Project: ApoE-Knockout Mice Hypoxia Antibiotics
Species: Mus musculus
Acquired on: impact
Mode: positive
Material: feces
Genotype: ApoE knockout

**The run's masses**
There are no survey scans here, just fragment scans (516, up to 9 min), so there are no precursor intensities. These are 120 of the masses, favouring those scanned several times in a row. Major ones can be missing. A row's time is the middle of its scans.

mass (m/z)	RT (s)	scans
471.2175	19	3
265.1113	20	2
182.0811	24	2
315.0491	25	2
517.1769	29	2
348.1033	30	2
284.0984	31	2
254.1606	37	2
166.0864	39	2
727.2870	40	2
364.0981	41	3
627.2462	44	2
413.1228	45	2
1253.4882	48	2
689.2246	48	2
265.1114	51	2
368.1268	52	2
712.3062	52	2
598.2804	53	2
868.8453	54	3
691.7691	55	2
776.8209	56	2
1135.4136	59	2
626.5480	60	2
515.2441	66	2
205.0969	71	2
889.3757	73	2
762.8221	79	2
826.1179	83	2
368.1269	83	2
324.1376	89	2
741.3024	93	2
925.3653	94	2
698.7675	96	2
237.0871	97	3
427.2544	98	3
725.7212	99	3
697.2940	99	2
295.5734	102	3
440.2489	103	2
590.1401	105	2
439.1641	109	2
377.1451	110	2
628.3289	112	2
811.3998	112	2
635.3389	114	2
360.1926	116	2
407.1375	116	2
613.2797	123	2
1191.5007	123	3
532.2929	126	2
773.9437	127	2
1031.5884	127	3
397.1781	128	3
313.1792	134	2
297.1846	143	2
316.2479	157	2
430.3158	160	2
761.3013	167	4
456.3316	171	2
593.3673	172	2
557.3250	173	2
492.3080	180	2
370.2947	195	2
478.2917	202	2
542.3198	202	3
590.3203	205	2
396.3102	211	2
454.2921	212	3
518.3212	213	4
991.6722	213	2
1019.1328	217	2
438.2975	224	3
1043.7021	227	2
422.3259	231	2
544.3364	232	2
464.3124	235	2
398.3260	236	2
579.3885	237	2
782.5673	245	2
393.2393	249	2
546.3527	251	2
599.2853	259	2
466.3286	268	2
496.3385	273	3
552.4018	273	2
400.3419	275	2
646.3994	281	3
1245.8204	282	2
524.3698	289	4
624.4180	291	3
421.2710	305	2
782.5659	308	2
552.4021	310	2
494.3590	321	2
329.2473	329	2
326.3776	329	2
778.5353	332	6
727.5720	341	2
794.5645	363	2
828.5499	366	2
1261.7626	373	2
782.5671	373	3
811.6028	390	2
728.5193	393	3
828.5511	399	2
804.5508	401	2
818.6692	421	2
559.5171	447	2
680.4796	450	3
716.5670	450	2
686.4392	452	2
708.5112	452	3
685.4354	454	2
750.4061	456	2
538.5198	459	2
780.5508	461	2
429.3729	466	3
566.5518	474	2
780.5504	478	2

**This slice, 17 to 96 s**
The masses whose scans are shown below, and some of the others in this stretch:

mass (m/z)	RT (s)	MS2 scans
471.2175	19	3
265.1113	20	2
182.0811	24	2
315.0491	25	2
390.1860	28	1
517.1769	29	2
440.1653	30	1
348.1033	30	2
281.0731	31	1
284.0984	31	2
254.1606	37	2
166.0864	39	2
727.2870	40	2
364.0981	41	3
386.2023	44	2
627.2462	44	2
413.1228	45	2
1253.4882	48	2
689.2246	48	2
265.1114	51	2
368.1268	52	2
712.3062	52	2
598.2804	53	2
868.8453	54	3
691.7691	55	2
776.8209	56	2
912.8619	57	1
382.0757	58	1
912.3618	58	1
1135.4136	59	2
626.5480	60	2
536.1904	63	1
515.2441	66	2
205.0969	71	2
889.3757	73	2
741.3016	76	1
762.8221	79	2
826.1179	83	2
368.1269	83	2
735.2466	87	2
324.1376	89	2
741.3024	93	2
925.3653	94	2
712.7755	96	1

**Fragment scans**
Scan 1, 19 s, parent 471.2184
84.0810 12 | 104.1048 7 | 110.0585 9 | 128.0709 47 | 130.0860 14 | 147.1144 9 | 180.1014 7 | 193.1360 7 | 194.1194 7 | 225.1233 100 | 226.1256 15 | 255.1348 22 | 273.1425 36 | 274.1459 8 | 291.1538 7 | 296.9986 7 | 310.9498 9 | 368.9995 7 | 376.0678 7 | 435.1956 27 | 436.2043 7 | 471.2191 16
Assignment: Tentative composition C18H35N2O12+. A better scan would help confirm this. Confidence 0.78.
Annotated peaks: 84.0810 C5H10N+; 128.0709 C6H10NO2+; 130.0860 C6H12NO2+; 180.1014 C10H14NO2+; 225.1233 C11H17N2O3+; 291.1538 C12H23N2O6+; 435.1956 C18H31N2O10+; 471.2191 C18H35N2O12+ (precursor)

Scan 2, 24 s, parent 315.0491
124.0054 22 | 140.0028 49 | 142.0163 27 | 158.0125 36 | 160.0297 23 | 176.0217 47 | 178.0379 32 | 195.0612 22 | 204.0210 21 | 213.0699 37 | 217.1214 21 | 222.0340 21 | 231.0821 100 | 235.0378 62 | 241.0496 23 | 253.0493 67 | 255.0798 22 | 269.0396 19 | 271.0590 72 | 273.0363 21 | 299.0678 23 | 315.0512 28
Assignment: The ion is C16H11O7+. A better scan would help confirm this. Some main peaks are unassigned, so the spectrum may be mixed.

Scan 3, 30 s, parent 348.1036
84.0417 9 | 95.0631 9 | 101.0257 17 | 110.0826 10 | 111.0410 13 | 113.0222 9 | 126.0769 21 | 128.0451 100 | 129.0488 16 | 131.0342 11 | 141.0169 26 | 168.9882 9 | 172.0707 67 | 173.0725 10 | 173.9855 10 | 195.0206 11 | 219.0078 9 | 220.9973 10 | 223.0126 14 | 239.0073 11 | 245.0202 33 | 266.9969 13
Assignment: Likely formula C12H17N3O9 ([M+H]+, ion C12H18N3O9+). Confidence 0.79.
Annotated peaks: 113.0222 C5H5O3+; 128.0451 C4H6N3O2+; 131.0342 C5H7O4+; 141.0169 C4H3N3O3+•; 172.0707 C6H10N3O3+
Chance of each structure for C12H17N3O9 [M+H]+: Cc1ncc([N+](=O)[O-])n1CCOC1OC(C(=O)O)C(O)C(O)C1O (40%); Cc1nc([N+](=O)[O-])cn1CCOC1OC(C(=O)O)C(O)C(O)C1O (in silico) (6%); none of these (54%)

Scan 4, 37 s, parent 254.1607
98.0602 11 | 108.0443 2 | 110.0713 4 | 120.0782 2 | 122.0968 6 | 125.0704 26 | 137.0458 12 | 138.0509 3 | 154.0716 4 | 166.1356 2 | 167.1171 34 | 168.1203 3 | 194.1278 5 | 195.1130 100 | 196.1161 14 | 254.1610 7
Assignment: [M+H]+ of C11H19N5O2; a weak lead is Verpacamide A, NC(N)=NCCCC1NC(=O)C2CCCN2C1=O or something close to it. Confidence 0.66.
Annotated peaks: 98.0602 C5H8NO+; 122.0968 C8H12N+; 125.0704 C6H9N2O+; 137.0458 C5H5N4O+; 154.0716 C5H8N5O+; 167.1171 C9H15N2O+; 194.1278 C10H16N3O+; 195.1130 C10H15N2O2+; 254.1610 C11H20N5O2+ (precursor)

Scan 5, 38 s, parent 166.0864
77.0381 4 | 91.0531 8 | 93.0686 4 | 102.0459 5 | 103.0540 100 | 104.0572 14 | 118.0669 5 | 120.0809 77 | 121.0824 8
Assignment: Likely Phenylalanine, NC(Cc1ccccc1)C(=O)O (C9H11NO2, [M+H]+). A better scan would help confirm this. Confidence 0.83.
Annotated peaks: 91.0531 C7H7+ benzyl/tropylium; 103.0540 C8H7+; 120.0809 C8H10N+ phenylalanine immonium
Chance of each structure for C9H11NO2 [M+H]+: Phenylalanine, NC(Cc1ccccc1)C(=O)O (83%); none of these (17%)

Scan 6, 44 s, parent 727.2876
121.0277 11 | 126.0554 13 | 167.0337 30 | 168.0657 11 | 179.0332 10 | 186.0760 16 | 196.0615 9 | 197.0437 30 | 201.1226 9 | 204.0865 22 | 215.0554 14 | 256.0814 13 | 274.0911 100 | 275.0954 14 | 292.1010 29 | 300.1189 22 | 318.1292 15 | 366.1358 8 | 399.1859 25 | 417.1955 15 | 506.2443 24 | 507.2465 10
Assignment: Fragments with one fitting formula: 168.0657 C8H10NO3+, 126.0554 C6H8NO2+. Tentative formulas, best first: C28H47N4O18+, score 0.10. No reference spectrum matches.

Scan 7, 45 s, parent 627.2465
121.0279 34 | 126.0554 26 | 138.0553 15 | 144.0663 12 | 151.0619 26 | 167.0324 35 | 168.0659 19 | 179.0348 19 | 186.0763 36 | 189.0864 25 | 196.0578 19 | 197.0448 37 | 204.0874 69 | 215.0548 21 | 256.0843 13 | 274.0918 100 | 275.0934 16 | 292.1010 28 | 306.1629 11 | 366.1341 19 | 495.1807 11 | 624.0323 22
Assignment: Fragments with one fitting formula: 168.0659 C8H10NO3+, 138.0553 C7H8NO2+, 126.0554 C6H8NO2+. No formula scored well. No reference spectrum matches.

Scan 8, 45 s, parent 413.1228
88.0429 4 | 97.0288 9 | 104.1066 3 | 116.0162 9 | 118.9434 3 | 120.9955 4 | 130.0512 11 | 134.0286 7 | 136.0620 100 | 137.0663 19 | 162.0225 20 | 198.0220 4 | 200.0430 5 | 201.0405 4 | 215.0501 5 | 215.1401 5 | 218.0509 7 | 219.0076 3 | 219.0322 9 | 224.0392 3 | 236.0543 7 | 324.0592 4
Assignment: Tentative composition C15H21N6O6S+. Confidence 0.59.
Annotated peaks: 97.0288 C5H5O2+; 116.0162 C4H6NOS+; 136.0620 C5H6N5+; 162.0225 C5H8NO3S+; 198.0220 C8H8NO3S+; 218.0509 C5H8N5O5+; 236.0543 C11H10NO5+

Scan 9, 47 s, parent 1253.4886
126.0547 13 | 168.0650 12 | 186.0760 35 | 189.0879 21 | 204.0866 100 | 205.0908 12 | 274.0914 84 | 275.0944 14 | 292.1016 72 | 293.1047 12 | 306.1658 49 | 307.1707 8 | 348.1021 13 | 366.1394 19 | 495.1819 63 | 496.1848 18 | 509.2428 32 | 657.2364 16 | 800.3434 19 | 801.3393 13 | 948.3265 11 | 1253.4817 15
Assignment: Fragments with one fitting formula: 126.0547 C6H8NO2+. No formula scored well. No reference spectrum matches.

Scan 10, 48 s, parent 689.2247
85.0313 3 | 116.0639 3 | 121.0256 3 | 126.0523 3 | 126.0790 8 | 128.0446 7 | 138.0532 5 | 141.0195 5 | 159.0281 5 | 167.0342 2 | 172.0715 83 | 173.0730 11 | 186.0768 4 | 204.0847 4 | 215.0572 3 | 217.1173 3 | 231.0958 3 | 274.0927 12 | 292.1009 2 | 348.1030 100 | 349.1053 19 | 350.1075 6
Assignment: Tentative composition C25H41N2O20+. A better scan would help confirm this.

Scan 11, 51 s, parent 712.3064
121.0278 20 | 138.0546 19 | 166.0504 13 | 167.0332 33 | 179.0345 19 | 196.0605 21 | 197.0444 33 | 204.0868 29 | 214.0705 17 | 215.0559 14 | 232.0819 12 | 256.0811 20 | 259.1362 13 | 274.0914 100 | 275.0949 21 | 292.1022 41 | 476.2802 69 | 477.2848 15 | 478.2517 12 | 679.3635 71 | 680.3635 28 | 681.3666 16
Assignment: Fragments with one fitting formula: 138.0546 C7H8NO2+. No formula scored well. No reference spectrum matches.

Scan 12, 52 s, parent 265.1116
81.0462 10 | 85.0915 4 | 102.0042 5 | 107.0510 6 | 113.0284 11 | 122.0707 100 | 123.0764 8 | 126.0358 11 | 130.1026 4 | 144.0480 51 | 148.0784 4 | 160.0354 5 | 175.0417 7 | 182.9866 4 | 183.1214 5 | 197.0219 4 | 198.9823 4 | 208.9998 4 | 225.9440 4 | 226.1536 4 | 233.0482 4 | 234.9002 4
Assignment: The ion is C12H17N4OS+. Confidence 0.98. Likely class: Diazines. A better scan would help confirm this.
Annotated peaks: 122.0707 C6H8N3+; 144.0480 C6H10NOS+; 148.0784 C6H14NOS+

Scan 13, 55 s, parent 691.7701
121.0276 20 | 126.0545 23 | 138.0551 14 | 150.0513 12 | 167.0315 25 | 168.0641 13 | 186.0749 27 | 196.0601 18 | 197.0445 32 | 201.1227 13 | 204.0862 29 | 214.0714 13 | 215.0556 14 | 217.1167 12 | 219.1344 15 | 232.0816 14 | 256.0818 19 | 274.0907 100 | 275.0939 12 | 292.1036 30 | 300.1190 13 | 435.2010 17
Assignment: Fragments with one fitting formula: 138.0551 C7H8NO2+. No formula scored well. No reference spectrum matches.

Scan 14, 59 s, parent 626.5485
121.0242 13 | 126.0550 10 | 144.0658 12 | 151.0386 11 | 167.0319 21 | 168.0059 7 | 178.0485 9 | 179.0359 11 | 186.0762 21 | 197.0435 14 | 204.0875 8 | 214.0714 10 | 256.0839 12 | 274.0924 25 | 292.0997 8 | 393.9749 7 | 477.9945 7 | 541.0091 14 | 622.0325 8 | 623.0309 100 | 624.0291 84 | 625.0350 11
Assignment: Fragments with one fitting formula: 144.0658 C6H10NO3+, 126.0550 C6H8NO2+. No formula scored well. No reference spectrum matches.

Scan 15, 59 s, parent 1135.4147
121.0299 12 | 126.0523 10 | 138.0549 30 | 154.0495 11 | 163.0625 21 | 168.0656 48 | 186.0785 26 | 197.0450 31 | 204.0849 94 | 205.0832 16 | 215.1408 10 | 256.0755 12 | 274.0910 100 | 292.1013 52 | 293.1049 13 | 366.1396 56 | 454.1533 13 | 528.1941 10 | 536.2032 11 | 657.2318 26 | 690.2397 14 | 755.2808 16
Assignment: Fragments with one fitting formula: 168.0656 C8H10NO3+, 154.0495 C7H8NO3+, 138.0549 C7H8NO2+. No formula scored well. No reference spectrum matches.

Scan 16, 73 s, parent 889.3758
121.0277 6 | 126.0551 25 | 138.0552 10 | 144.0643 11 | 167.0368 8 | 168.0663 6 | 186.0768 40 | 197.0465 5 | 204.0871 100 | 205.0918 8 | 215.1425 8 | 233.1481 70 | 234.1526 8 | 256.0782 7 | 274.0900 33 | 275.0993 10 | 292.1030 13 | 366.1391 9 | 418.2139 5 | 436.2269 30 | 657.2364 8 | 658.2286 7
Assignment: Tentative composition C35H61N4O22+. Confidence 0.71.
Annotated peaks: 121.0277 C7H5O2+; 126.0551 C6H8NO2+; 138.0552 C7H8NO2+; 144.0643 C6H10NO3+; 204.0871 C8H14NO5+; 215.1425 C15H19O+; 233.1481 C10H21N2O4+; 292.1030 C11H18NO8+; 366.1391 C14H24NO10+; 657.2364 C25H41N2O18+; 658.2286 C24H40N3O18+

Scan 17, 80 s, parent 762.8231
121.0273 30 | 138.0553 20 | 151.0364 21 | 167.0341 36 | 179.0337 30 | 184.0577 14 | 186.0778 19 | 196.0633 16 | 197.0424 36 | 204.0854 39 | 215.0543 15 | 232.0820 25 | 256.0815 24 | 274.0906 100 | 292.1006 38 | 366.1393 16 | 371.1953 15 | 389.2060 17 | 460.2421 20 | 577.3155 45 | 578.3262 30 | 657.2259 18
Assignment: Fragments with one fitting formula: 138.0553 C7H8NO2+. No formula scored well. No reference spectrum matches.

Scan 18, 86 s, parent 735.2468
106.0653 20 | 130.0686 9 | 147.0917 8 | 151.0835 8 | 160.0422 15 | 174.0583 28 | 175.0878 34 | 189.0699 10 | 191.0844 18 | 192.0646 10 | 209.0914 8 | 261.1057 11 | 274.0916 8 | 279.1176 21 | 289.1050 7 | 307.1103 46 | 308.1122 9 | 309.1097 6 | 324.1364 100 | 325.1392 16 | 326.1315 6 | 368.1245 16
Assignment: Tentative composition C32H43N6O10S2+. Confidence 0.89. Likely class: Carboxylic acids and derivatives.
Annotated peaks: 106.0653 C7H8N+; 130.0686 C6H12NS+; 147.0917 C9H11N2+; 160.0422 C6H10NO2S+; 174.0583 C7H12NO2S+; 189.0699 C15H9+; 192.0646 C10H10NO3+; 209.0914 C10H13N2O3+; 261.1057 C14H17N2OS+

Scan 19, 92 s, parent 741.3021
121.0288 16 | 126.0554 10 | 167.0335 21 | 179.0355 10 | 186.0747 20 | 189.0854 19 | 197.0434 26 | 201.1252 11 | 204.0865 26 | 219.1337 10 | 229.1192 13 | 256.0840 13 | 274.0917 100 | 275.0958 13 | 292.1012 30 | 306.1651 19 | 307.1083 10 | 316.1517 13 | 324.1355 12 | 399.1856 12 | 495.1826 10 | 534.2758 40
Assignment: Fragments with one fitting formula: 126.0554 C6H8NO2+. No formula scored well. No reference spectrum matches.

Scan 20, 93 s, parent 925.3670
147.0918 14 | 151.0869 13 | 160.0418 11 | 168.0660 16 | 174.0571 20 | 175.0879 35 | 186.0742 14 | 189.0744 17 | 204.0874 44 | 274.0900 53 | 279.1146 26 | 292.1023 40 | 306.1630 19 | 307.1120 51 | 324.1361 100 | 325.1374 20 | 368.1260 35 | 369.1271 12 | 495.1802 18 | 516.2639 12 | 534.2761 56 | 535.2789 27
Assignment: Fragments with one fitting formula: 168.0660 C8H10NO3+, 147.0918 C9H11N2+. No formula scored well. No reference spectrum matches.

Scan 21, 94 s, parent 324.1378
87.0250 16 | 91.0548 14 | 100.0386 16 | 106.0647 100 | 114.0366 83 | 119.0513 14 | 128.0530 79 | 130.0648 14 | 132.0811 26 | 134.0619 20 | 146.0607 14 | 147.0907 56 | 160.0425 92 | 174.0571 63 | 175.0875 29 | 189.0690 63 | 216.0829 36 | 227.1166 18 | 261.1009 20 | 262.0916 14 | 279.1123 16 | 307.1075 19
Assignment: Likely CC1(C)SC(CNC(=O)C(N)c2ccccc2)NC1C(=O)O (C15H21N3O3S, [M+H]+). Confidence 0.77.
Annotated peaks: 91.0548 C7H7+ benzyl/tropylium; 100.0386 C4H6NO2+; 106.0647 C7H8N+ (*C(N)c1ccccc1); 114.0366 C5H8NS+; 128.0530 C6H10NS+; 130.0648 C9H8N+; 132.0811 C9H10N+; 147.0907 C9H11N2+; 160.0425 C6H10NO2S+ (*C1NC(C(=O)O)C(C)(C)S1); 174.0571 C7H12NO2S+ (*CC1NC(C(=O)O)C(C)(C)S1); 189.0690 C7H13N2O2S+ (*NCC1NC(C(=O)O)C(C)(C)S1); 216.0829 C13H14NS+; 227.1166 C14H15N2O+
Chance of each structure for C15H21N3O3S [M+H]+: CC1(C)SC(CNC(=O)C(N)c2ccccc2)NC1C(=O)O (77%); none of these (23%)

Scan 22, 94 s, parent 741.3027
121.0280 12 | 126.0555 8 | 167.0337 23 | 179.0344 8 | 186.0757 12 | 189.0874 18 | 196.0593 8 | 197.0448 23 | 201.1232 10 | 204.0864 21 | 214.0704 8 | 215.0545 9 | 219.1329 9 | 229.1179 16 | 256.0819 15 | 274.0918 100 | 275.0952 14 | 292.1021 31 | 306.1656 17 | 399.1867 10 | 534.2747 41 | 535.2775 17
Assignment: Tentative formulas, best first: C29H49N4O18+, score 0.65. If right, neutral C29H48N4O18, [M+H]+. Assuming C29H49N4O18+: assigned ions: 534.2747 C21H44NO14+, 306.1656 C12H24N3O6+, 292.1021 C11H18NO8+, 274.0918 C11H16NO7+, 256.0819 C11H14NO6+, 229.1179 C10H17N2O4+, 219.1329 C9H19N2O4+, 215.0545 C9H11O6+, 214.0704 C9H12NO5+, 204.0864 C8H14NO5+, 201.1232 C9H17N2O3+, 196.0593 C9H10NO4+, 189.0874 C7H13N2O4+, 186.0757 C8H12NO4+, 167.0337 C8H7O4+, 126.0555 C6H8NO2+, 121.0280 C7H5O2+. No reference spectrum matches.

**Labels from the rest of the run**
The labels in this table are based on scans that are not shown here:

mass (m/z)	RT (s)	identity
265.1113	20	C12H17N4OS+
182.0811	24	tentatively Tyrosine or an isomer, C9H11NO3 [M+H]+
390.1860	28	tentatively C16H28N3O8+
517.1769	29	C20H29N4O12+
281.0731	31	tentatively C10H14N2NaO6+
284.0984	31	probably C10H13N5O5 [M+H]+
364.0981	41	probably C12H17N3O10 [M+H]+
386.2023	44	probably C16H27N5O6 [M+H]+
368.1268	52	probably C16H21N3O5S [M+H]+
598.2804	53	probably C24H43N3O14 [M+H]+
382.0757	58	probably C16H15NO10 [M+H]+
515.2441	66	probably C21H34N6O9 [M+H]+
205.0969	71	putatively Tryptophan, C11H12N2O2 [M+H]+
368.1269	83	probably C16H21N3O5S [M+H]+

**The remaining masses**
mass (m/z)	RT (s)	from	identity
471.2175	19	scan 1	tentatively C18H35N2O12+
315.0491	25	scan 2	probably C16H11O7+ (the spectrum may be mixed)
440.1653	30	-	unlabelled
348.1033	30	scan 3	probably C12H17N3O9 [M+H]+
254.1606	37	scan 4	tentatively Verpacamide A or an isomer, C11H19N5O2 [M+H]+
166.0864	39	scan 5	likely Phenylalanine, C9H11NO2 [M+H]+
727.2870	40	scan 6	unlabelled
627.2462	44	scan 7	unlabelled
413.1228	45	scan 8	tentatively C15H21N6O6S+
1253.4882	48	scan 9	unlabelled
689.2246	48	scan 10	tentatively C25H41N2O20+
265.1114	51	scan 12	probably C12H17N4OS+
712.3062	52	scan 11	unlabelled
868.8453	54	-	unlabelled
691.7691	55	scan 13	unlabelled
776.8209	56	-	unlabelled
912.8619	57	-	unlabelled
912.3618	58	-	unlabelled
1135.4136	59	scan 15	unlabelled
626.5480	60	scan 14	unlabelled
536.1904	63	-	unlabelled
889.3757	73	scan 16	tentatively C35H61N4O22+
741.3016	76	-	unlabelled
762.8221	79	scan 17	unlabelled
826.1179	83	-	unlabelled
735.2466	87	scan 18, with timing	probably [2M+H]+ of the molecule that gives 368.1269 (C16H21N3O5S)
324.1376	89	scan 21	likely CC1(C)SC(CNC(=O)C(N)c2ccccc2)NC1C(=O)O, C15H21N3O3S [M+H]+
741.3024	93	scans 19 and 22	unlabelled
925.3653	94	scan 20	unlabelled
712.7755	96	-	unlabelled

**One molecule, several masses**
- At 83 s, 2 masses probably come from one molecule, C16H21N3O5S: 368.1269 [M+H]+ and 735.2466 [2M+H]+.